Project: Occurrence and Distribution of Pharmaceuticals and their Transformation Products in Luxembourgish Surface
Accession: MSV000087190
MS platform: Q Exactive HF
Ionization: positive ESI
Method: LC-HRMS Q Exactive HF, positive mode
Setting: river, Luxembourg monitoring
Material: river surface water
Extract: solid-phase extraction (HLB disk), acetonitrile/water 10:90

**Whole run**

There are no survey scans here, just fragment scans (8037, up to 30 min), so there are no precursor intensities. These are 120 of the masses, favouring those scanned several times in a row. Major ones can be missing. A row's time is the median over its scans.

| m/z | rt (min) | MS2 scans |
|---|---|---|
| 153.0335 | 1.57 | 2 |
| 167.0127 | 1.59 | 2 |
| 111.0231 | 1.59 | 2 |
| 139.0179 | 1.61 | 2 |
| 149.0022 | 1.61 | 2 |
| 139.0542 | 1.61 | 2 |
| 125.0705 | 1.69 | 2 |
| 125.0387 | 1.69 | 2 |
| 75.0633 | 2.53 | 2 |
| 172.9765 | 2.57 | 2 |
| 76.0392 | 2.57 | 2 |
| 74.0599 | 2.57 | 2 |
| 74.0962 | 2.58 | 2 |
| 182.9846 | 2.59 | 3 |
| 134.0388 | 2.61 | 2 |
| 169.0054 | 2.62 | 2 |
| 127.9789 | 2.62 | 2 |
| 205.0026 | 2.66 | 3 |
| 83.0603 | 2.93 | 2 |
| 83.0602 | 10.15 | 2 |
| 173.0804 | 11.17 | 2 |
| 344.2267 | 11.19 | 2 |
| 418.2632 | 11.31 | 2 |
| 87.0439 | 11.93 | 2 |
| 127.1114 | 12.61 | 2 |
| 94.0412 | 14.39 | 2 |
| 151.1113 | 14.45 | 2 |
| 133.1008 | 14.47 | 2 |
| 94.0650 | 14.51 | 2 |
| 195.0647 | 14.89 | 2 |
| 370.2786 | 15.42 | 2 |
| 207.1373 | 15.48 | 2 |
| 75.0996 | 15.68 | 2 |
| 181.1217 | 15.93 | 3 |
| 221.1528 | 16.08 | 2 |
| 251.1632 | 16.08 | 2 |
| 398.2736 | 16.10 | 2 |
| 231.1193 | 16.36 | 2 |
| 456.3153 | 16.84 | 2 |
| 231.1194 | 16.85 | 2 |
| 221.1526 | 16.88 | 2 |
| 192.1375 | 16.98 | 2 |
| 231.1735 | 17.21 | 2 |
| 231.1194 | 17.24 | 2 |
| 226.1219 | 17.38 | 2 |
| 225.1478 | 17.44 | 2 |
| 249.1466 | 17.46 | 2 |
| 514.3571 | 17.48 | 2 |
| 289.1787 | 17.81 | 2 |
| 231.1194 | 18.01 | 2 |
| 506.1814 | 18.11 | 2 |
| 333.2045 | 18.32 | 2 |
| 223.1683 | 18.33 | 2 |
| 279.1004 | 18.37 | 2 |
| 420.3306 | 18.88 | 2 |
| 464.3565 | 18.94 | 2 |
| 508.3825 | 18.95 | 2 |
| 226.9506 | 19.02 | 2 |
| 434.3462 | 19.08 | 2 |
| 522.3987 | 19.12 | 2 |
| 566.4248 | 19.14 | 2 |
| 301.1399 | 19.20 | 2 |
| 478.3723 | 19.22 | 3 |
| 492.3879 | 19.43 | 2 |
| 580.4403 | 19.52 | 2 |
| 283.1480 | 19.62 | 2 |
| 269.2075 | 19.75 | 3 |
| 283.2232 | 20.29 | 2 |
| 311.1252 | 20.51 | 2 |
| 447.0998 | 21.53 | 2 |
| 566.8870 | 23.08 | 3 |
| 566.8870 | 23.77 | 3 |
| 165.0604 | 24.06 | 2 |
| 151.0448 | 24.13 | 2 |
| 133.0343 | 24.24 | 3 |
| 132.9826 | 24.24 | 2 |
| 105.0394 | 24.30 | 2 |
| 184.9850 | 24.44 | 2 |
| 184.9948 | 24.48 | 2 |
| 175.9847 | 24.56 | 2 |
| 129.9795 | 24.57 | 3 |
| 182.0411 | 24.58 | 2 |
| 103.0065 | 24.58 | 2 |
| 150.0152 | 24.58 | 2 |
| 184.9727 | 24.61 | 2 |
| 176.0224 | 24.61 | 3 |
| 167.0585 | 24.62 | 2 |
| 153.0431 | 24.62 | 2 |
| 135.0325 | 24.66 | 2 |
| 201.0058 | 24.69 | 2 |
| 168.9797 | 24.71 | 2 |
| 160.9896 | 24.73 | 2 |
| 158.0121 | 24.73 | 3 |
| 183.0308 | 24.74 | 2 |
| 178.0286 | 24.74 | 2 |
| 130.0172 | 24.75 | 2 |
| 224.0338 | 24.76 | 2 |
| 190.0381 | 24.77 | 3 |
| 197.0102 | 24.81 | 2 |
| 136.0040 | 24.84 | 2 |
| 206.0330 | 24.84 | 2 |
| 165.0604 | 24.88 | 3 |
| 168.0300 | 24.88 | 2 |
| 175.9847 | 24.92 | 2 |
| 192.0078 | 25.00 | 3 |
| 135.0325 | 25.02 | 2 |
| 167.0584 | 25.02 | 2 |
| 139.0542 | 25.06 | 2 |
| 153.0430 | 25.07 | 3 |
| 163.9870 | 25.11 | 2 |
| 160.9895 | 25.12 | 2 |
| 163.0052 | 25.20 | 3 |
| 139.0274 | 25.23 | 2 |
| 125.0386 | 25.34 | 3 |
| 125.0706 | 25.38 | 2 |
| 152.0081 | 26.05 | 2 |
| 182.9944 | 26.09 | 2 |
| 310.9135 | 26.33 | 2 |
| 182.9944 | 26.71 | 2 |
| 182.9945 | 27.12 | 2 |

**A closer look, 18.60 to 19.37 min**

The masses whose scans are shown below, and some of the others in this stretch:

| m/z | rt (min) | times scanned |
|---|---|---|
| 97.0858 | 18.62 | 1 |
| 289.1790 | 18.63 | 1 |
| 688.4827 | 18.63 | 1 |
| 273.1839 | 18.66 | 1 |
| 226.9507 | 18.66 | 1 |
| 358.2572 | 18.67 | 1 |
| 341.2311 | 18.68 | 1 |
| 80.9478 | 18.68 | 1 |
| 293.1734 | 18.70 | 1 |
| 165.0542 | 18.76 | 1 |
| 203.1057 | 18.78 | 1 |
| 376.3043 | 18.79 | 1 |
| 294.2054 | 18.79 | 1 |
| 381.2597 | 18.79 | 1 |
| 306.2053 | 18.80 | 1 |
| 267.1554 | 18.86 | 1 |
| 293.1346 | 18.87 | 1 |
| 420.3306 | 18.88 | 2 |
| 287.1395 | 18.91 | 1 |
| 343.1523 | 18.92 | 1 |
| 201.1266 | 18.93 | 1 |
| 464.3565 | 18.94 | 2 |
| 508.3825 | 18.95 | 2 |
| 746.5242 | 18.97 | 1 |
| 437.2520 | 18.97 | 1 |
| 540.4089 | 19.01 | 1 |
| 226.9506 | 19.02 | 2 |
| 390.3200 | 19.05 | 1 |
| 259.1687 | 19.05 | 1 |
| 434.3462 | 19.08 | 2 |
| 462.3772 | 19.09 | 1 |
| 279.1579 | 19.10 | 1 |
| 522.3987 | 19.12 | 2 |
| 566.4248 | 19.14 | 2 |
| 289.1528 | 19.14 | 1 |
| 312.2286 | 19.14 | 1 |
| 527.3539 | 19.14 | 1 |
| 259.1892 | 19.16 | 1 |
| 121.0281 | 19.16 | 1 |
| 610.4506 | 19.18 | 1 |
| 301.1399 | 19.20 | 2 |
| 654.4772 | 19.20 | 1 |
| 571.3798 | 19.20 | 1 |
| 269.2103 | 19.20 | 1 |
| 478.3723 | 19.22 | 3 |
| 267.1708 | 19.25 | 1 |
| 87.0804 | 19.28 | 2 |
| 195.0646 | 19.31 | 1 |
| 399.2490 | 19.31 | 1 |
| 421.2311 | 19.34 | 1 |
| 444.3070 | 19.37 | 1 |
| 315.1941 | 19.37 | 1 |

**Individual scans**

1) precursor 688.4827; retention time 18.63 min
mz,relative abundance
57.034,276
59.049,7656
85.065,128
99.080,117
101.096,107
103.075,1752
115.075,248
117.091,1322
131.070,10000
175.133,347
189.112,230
Ion C33H70NO13+, likely [M+NH4]+ of C33H66O13; structure open. Class: Organooxygen compounds.
Peak formulas, by exact mass: 59.049 C3H7O+; 103.075 C5H11O2+; 117.091 C6H13O2+; 131.070 C6H11O3+
Possible structures for C33H66O13 [M+NH4]+ (probability): CC(O)COC(C)COC(C)COC(C)COC(C)COC(C)COC(C)COC(C)COC(C)COC(C)COC(C)C(=O)O (in silico): 0.10; CC(O)COC(C)COC(C)COC(C)COC(C)COC(C)COC(C)COC(C)COC(C)COC(C)COCCC(=O)O: 0.08; not listed: 0.82

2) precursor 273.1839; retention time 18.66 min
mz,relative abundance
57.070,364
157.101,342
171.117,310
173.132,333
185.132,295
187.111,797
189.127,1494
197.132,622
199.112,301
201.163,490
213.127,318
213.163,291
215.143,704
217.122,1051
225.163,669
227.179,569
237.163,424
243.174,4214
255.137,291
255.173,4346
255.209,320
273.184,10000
Composition C18H25O2+; not identified further.
Peak formulas, by exact mass: 57.070 C4H9+; 157.101 C12H13+; 171.117 C13H15+; 173.132 C13H17+; 185.132 C14H17+; 187.111 C13H15O+; 189.127 C13H17O+; 197.132 C15H17+; 199.112 C14H15O+; 201.163 C15H21+; 213.127 C15H17O+; 213.163 C16H21+; 215.143 C15H19O+; 217.122 C14H17O2+; 225.163 C17H21+; 227.179 C17H23+; 237.163 C18H21+; 243.174 C17H23O+; 255.173 C18H23O+; 273.184 precursor

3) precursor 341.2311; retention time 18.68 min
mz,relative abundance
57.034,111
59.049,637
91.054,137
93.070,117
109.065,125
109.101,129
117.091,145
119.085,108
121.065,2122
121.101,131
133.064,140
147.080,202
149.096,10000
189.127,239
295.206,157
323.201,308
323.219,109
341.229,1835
Tentative composition C19H33O5+.
Peak formulas, by exact mass: 59.049 C3H7O+; 121.065 C8H9O+; 149.096 C10H13O+; 341.229 precursor

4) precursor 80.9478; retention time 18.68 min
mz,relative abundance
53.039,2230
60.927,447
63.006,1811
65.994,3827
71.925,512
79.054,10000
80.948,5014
No confident formula. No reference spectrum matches.

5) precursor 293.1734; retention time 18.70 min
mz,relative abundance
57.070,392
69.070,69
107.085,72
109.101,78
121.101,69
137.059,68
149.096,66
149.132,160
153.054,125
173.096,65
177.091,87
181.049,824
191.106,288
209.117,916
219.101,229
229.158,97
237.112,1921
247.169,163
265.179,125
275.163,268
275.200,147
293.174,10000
Composition C17H25O4+; not identified further.
Peak formulas, by exact mass: 57.070 C4H9+; 109.101 C8H13+; 149.132 C11H17+; 153.054 C8H9O3+; 177.091 C11H13O2+; 181.049 C9H9O4+; 191.106 C12H15O2+; 209.117 C12H17O3+; 219.101 C13H15O3+; 229.158 C16H21O+; 237.112 C13H17O4+; 247.169 C16H23O2+; 265.179 C16H25O3+; 275.163 C17H23O3+; 293.174 precursor

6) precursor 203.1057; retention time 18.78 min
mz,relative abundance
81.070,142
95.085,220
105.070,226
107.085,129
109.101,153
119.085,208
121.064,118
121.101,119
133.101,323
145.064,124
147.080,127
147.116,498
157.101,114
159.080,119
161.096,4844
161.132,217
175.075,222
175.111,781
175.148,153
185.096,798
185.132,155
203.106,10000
Composition C13H15O2+; not identified further.
Peak formulas, by exact mass: 95.085 C7H11+; 105.070 C8H9+; 119.085 C9H11+; 133.101 C10H13+; 147.116 C11H15+; 161.096 C11H13O+; 175.075 C11H11O2+; 175.111 C12H15O+; 185.096 C13H13O+; 203.106 precursor

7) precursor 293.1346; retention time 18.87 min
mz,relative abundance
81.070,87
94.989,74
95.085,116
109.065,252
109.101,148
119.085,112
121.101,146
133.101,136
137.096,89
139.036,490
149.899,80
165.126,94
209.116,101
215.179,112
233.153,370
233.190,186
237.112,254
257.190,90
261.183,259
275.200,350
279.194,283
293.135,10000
Tentative composition C14H22NaO5+. Another ion of the same compound would help confirm this.
Peak formulas, by exact mass: 81.070 C6H9+; 95.085 C7H11+; 109.065 C7H9O+; 109.101 C8H13+; 119.085 C9H11+; 121.101 C9H13+; 133.101 C10H13+; 137.096 C9H13O+; 139.036 C5H8NaO3+; 165.126 C11H17O+; 209.116 C12H17O3+; 237.112 C13H17O4+; 293.135 precursor

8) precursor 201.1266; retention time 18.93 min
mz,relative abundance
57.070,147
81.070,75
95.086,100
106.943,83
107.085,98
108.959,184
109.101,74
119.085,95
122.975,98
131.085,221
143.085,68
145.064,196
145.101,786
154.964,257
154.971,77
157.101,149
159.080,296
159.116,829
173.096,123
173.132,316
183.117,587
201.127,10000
Composition C14H17O+; not identified further.
Peak formulas, by exact mass: 57.070 C4H9+; 81.070 C6H9+; 95.086 C7H11+; 107.085 C8H11+; 109.101 C8H13+; 119.085 C9H11+; 131.085 C10H11+; 143.085 C11H11+; 145.064 C10H9O+; 145.101 C11H13+; 157.101 C12H13+; 159.080 C11H11O+; 159.116 C12H15+; 173.096 C12H13O+; 173.132 C13H17+; 183.117 C14H15+; 201.127 precursor

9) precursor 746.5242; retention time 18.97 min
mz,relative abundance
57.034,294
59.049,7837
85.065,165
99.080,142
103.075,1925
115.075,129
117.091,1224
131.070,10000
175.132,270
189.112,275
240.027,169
Ion C36H76NO14+, likely [M+NH4]+ of C36H72O14; structure open. Class: Organooxygen compounds.
Peak formulas, by exact mass: 59.049 C3H7O+; 103.075 C5H11O2+; 117.091 C6H13O2+; 131.070 C6H11O3+
Possible structures for C36H72O14 [M+NH4]+ (probability): CC(O)COC(C)COC(C)COC(C)COC(C)COC(C)COC(C)COC(C)COC(C)COC(C)COC(C)COCCC(=O)O: 0.16; not listed: 0.84

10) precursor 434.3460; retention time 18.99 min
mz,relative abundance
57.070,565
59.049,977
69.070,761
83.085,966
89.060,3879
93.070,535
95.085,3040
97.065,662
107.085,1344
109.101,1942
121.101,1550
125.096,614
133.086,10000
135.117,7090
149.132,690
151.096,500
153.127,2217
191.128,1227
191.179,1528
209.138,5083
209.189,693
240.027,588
Ion C23H48NO6+, likely [M+NH4]+ of C23H44O6; structure open.
Peak formulas, by exact mass: 57.070 C4H9+; 59.049 C3H7O+; 69.070 C5H9+; 83.085 C6H11+; 93.070 C7H9+; 95.085 C7H11+; 97.065 C6H9O+; 107.085 C8H11+; 109.101 C8H13+; 121.101 C9H13+; 125.096 C8H13O+; 135.117 C10H15+; 149.132 C11H17+; 151.096 C6H15O4+; 153.127 C10H17O+; 191.128 C9H19O4+; 191.179 C14H23+; 209.138 C9H21O5+; 209.189 C14H25O+

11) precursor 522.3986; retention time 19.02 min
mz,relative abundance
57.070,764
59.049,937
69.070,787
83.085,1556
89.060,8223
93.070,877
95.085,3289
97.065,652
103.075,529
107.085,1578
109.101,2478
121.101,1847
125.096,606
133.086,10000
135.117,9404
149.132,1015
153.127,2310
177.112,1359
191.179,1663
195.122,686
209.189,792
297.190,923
Ion C27H56NO8+, likely [M+NH4]+ of C27H52O8; structure open.
Peak formulas, by exact mass: 57.070 C4H9+; 59.049 C3H7O+; 69.070 C5H9+; 83.085 C6H11+; 93.070 C7H9+; 95.085 C7H11+; 97.065 C6H9O+; 103.075 C5H11O2+; 107.085 C8H11+; 109.101 C8H13+; 121.101 C9H13+; 125.096 C8H13O+; 135.117 C10H15+; 149.132 C11H17+; 153.127 C10H17O+; 191.179 C14H23+; 195.122 C8H19O5+; 209.189 C14H25O+; 297.190 C13H29O7+

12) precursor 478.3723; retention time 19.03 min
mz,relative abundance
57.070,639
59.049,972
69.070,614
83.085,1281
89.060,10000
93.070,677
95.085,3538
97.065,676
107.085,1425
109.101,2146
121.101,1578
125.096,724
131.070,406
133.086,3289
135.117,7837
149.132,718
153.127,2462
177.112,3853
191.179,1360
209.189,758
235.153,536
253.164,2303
Ion C25H52NO7+, likely [M+NH4]+ of C25H48O7; structure open.
Peak formulas, by exact mass: 57.070 C4H9+; 59.049 C3H7O+; 69.070 C5H9+; 83.085 C6H11+; 93.070 C7H9+; 95.085 C7H11+; 97.065 C6H9O+; 107.085 C8H11+; 109.101 C8H13+; 121.101 C9H13+; 125.096 C8H13O+; 131.070 C6H11O3+; 135.117 C10H15+; 149.132 C11H17+; 153.127 C10H17O+; 191.179 C14H23+; 209.189 C14H25O+; 235.153 C11H23O5+; 253.164 C11H25O6+

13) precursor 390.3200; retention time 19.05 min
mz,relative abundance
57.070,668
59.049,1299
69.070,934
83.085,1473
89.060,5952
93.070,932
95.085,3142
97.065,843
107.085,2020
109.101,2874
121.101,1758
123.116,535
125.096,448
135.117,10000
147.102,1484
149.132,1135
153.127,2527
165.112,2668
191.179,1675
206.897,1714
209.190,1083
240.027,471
Ion C21H44NO5+, likely [M+NH4]+ of C21H40O5; structure open.
Peak formulas, by exact mass: 57.070 C4H9+; 59.049 C3H7O+; 69.070 C5H9+; 83.085 C6H11+; 93.070 C7H9+; 95.085 C7H11+; 97.065 C6H9O+; 107.085 C8H11+; 109.101 C8H13+; 121.101 C9H13+; 123.116 C9H15+; 125.096 C8H13O+; 135.117 C10H15+; 147.102 C7H15O3+; 149.132 C11H17+; 153.127 C10H17O+; 165.112 C7H17O4+; 191.179 C14H23+; 209.190 C14H25O+

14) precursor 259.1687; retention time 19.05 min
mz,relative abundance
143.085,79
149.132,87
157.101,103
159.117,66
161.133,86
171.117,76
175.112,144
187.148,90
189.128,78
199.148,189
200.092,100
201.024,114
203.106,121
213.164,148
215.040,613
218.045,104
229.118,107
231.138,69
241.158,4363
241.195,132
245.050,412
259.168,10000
Tentative composition C17H23O2+.
Peak formulas, by exact mass: 199.148 C15H19+; 241.158 C17H21O+; 259.168 precursor

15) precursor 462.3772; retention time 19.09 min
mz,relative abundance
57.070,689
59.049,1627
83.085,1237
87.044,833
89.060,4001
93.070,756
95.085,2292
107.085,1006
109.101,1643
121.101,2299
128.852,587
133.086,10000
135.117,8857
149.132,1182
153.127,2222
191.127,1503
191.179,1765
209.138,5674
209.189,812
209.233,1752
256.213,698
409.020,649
Candidate ion formulas, none certain: C25H52NO6+ 0.74. The first would be C25H48O6 as [M+NH4]+. Under C25H52NO6+: fragment formulas: 209.189 C14H25O+, 209.138 C9H21O5+, 191.179 C14H23+, 191.127 C9H19O4+, 153.127 C10H17O+, 149.132 C11H17+, 135.117 C10H15+, 121.101 C9H13+, 109.101 C8H13+, 107.085 C8H11+, 95.085 C7H11+, 93.070 C7H9+, 87.044 C4H7O2+, 83.085 C6H11+, 59.049 C3H7O+, 57.070 C4H9+. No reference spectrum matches.

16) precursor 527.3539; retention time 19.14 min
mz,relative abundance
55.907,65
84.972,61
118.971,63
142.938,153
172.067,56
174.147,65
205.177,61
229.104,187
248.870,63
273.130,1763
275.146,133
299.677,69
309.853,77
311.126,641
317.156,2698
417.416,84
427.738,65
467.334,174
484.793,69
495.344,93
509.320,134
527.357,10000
Appears at about the same time as scan 11, and together they fit one molecule, C27H52O8, as [M+NH4]+ there and [M+Na]+ here. That would make the ion C27H52NaO8+.
Peak formulas, by exact mass: 229.104 C9H18NaO5+; 273.130 C11H22NaO6+; 275.146 C11H24NaO6+; 317.156 C13H26NaO7+; 467.334 C25H48NaO6+; 527.357 precursor

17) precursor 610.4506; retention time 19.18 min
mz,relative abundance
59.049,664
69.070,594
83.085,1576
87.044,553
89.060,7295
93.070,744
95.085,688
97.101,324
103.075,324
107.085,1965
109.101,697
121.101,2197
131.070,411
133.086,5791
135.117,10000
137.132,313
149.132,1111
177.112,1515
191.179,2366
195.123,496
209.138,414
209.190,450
Small ions: 149.132 C11H17+, 135.117 C10H15+, 133.086 C6H13O3+, 121.101 C9H13+, 109.101 C8H13+, 107.085 C8H11+, 95.085 C7H11+, 93.070 C7H9+, 89.060 C4H9O2+, 87.044 C4H7O2+, 83.085 C6H11+, 69.070 C5H9+, 59.049 C3H7O+. Candidate ion formulas, none certain: C31H64NO10+ 0.40. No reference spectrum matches.

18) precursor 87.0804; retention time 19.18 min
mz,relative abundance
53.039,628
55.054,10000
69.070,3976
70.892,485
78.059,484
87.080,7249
Ion C5H11O+, likely [M+H]+ of C5H10O; structure open. Class: Organooxygen compounds.
Peak formulas, by exact mass: 53.039 C4H5+; 55.054 C4H7+; 69.070 C5H9+; 87.080 precursor
Possible structures for C5H10O [M+H]+ (probability): Pentanal, CCCCC=O: 0.06; 2-Pentanone, CCCC(C)=O: 0.05; Isovaleraldehyde, CC(C)CC=O: 0.05; not listed: 0.84

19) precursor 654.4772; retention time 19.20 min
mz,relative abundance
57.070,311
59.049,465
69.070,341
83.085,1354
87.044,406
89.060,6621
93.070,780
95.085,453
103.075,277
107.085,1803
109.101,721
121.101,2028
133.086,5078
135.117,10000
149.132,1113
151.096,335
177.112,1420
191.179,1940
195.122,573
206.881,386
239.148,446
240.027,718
Tentative composition C33H68NO11+.
Peak formulas, by exact mass: 59.049 C3H7O+; 83.085 C6H11+; 87.044 C4H7O2+; 89.060 C4H9O2+; 93.070 C7H9+; 95.085 C7H11+; 107.085 C8H11+; 109.101 C8H13+; 121.101 C9H13+; 133.086 C6H13O3+; 135.117 C10H15+; 149.132 C11H17+; 177.112 C8H17O4+; 191.179 C14H23+; 195.122 C8H19O5+; 239.148 C10H23O6+

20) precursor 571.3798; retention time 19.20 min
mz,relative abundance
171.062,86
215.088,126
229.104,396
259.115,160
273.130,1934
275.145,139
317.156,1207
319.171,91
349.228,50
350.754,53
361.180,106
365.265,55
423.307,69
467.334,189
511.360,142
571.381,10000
Ion C29H56NaO9+, likely [M+Na]+ of C29H56O9; structure open. Another ion of the same compound would help confirm this.
Peak formulas, by exact mass: 171.062 C6H12NaO4+; 215.088 C8H16NaO5+; 229.104 C9H18NaO5+; 259.115 C10H20NaO6+; 273.130 C11H22NaO6+; 275.145 C11H24NaO6+; 317.156 C13H26NaO7+; 319.171 C13H28NaO7+; 467.334 C25H48NaO6+; 511.360 C27H52NaO7+; 571.381 precursor

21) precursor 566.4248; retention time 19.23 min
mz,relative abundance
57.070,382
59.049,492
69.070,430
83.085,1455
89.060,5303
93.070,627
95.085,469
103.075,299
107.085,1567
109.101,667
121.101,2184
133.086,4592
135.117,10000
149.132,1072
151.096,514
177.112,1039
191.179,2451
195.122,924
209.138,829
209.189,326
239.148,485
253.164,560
Appears at about the same time as scan 20, and the two masses fit one molecule, C29H56O9, as [M+Na]+ there and [M+NH4]+ here. That would make the ion C29H60NO9+.
Peak formulas, by exact mass: 59.049 C3H7O+; 69.070 C5H9+; 83.085 C6H11+; 89.060 C4H9O2+; 93.070 C7H9+; 95.085 C7H11+; 107.085 C8H11+; 109.101 C8H13+; 121.101 C9H13+; 133.086 C6H13O3+; 135.117 C10H15+; 149.132 C11H17+; 151.096 C6H15O4+; 177.112 C8H17O4+; 191.179 C14H23+; 195.122 C8H19O5+; 209.138 C9H21O5+; 239.148 C10H23O6+; 253.164 C11H25O6+

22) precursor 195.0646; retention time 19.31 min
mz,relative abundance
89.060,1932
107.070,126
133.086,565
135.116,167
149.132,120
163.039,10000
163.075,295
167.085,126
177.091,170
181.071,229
Ion C10H11O4+, likely [M+H]+ of C10H10O4; structure open. Class: Benzene and substituted derivatives.
Peak formulas, by exact mass: 163.039 C9H7O3+

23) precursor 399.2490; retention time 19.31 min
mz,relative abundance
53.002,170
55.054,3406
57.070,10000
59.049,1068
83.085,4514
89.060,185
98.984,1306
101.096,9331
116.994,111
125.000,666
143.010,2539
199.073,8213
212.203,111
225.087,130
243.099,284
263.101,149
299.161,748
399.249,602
Level 2: Tri(butoxyethyl)phosphate | C18H39O7P | [M+H]+ | CCCCOCCOP(=O)(OCCOCCCC)OCCOCCCC A positional isomer or stereoisomer could give the same spectrum. (Organic acids and derivatives > Organic phosphoric acids and derivatives).
Peak formulas, by exact mass: 53.002 C3HO+; 55.054 C4H7+; 57.070 C4H9+; 59.049 C3H7O+; 83.085 C6H11+; 89.060 C4H9O2+; 98.984 H4O4P+; 101.096 C6H13O+; 125.000 C2H6O4P+; 143.010 C2H8O5P+; 199.073 C6H16O5P+; 225.087 C8H18O5P+; 243.099 C8H20O6P+; 299.161 C12H28O6P+; 399.249 precursor

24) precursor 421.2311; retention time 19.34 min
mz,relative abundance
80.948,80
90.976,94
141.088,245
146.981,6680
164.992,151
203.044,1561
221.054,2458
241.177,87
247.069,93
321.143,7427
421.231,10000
Comes out with scan 23, and the two masses fit one molecule, C18H39O7P, as [M+H]+ there and [M+Na]+ here. So this ion is probably C18H39NaO7P+.
Peak formulas, by exact mass: 146.981 C2H5NaO4P+; 203.044 C6H13NaO4P+; 221.054 C6H15NaO5P+; 321.143 C12H27NaO6P+; 421.231 precursor
Possible structures for C18H39O7P [M+Na]+ (probability): Tri(butoxyethyl)phosphate, CCCCOCCOP(=O)(OCCOCCCC)OCCOCCCC: 0.17; not listed: 0.83

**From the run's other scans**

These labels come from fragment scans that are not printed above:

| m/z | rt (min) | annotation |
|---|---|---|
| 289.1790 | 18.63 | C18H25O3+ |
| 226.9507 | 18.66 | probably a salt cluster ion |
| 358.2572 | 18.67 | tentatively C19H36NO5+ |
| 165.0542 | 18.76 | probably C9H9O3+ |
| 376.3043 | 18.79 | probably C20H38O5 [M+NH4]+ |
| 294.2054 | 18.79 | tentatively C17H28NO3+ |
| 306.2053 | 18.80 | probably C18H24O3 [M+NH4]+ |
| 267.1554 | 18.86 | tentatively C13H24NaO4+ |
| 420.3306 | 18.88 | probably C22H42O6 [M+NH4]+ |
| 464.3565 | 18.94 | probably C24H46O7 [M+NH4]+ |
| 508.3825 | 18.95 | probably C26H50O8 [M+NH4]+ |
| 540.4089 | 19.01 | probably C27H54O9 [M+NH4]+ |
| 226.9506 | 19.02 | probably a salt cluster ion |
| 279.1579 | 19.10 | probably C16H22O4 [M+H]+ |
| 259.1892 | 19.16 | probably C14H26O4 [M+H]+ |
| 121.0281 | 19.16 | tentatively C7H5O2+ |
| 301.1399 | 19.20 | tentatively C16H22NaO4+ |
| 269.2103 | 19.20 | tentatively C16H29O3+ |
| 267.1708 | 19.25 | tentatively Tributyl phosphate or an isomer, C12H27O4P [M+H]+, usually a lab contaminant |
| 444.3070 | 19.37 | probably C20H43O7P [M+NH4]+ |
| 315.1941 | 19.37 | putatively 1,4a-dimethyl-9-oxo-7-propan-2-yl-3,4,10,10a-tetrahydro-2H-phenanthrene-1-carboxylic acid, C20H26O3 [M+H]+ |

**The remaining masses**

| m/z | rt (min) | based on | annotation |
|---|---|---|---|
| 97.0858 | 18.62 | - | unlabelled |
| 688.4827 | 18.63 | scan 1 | probably C33H66O13 [M+NH4]+ |
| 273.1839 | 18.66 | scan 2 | C18H25O2+ |
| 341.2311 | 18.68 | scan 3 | tentatively C19H33O5+ |
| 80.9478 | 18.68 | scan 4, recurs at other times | unlabelled (perhaps background, or a peak's tail) |
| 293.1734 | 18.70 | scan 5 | C17H25O4+ |
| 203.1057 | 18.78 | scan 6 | C13H15O2+ |
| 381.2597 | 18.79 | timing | probably [M+Na]+ of the molecule that gives 376.3043 (C20H38O5) |
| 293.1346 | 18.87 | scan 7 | tentatively C14H22NaO5+ |
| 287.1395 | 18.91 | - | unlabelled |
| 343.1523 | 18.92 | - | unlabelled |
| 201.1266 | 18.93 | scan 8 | C14H17O+ |
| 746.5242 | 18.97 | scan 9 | probably C36H72O14 [M+NH4]+ |
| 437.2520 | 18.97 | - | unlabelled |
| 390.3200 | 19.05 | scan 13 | probably C21H40O5 [M+NH4]+, in a PEG-type series, so probably a contaminant |
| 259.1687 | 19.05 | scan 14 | tentatively C17H23O2+ |
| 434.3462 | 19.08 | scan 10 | probably C23H44O6 [M+NH4]+, in a PEG-type series, so probably a contaminant |
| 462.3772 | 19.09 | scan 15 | unlabelled |
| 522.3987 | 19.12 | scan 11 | probably C27H52O8 [M+NH4]+, in a PEG-type series, so probably a contaminant |
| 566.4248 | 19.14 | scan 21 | probably C29H56O9 [M+NH4]+, in a PEG-type series, so probably a contaminant |
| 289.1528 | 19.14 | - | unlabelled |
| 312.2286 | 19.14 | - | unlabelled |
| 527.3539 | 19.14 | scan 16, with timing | probably [M+Na]+ of the molecule that gives 522.3987 (C27H52O8), in a PEG-type series, so probably a contaminant |
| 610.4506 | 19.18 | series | probably an ethoxylated polymer, one of a series with steps of C2H4O |
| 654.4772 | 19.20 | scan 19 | tentatively C33H68NO11+, in a PEG-type series, so probably a contaminant |
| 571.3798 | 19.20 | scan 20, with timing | probably [M+Na]+ of the molecule that gives 566.4248 (C29H56O9), in a PEG-type series, so probably a contaminant |
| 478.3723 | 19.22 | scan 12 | probably C25H48O7 [M+NH4]+, in a PEG-type series, so probably a contaminant |
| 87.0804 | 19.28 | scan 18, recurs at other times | probably C5H10O [M+H]+ (perhaps background, or a peak's tail) |
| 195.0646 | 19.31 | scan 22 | probably C10H10O4 [M+H]+ |
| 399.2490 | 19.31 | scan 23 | putatively Tri(butoxyethyl)phosphate, C18H39O7P [M+H]+, usually a lab contaminant |
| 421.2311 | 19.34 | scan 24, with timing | probably [M+Na]+ of the molecule that gives 399.2490 (putatively Tri(butoxyethyl)phosphate), usually a lab contaminant |

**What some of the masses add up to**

- At 18.79 min, 2 masses probably come from one molecule, C20H38O5: 376.3043 [M+NH4]+ and 381.2597 [M+Na]+.
- At 19.12 min, 2 masses probably come from one molecule, C27H52O8, in a PEG-type series, so probably a contaminant: 522.3987 [M+NH4]+ and 527.3539 [M+Na]+.
- At 19.14 min, 2 masses probably come from one molecule, C29H56O9, in a PEG-type series, so probably a contaminant: 566.4248 [M+NH4]+ and 571.3798 [M+Na]+.
- At 19.31 min, 2 masses probably come from one molecule, putatively Tri(butoxyethyl)phosphate (C18H39O7P), usually a lab contaminant: 399.2490 [M+H]+ and 421.2311 [M+Na]+.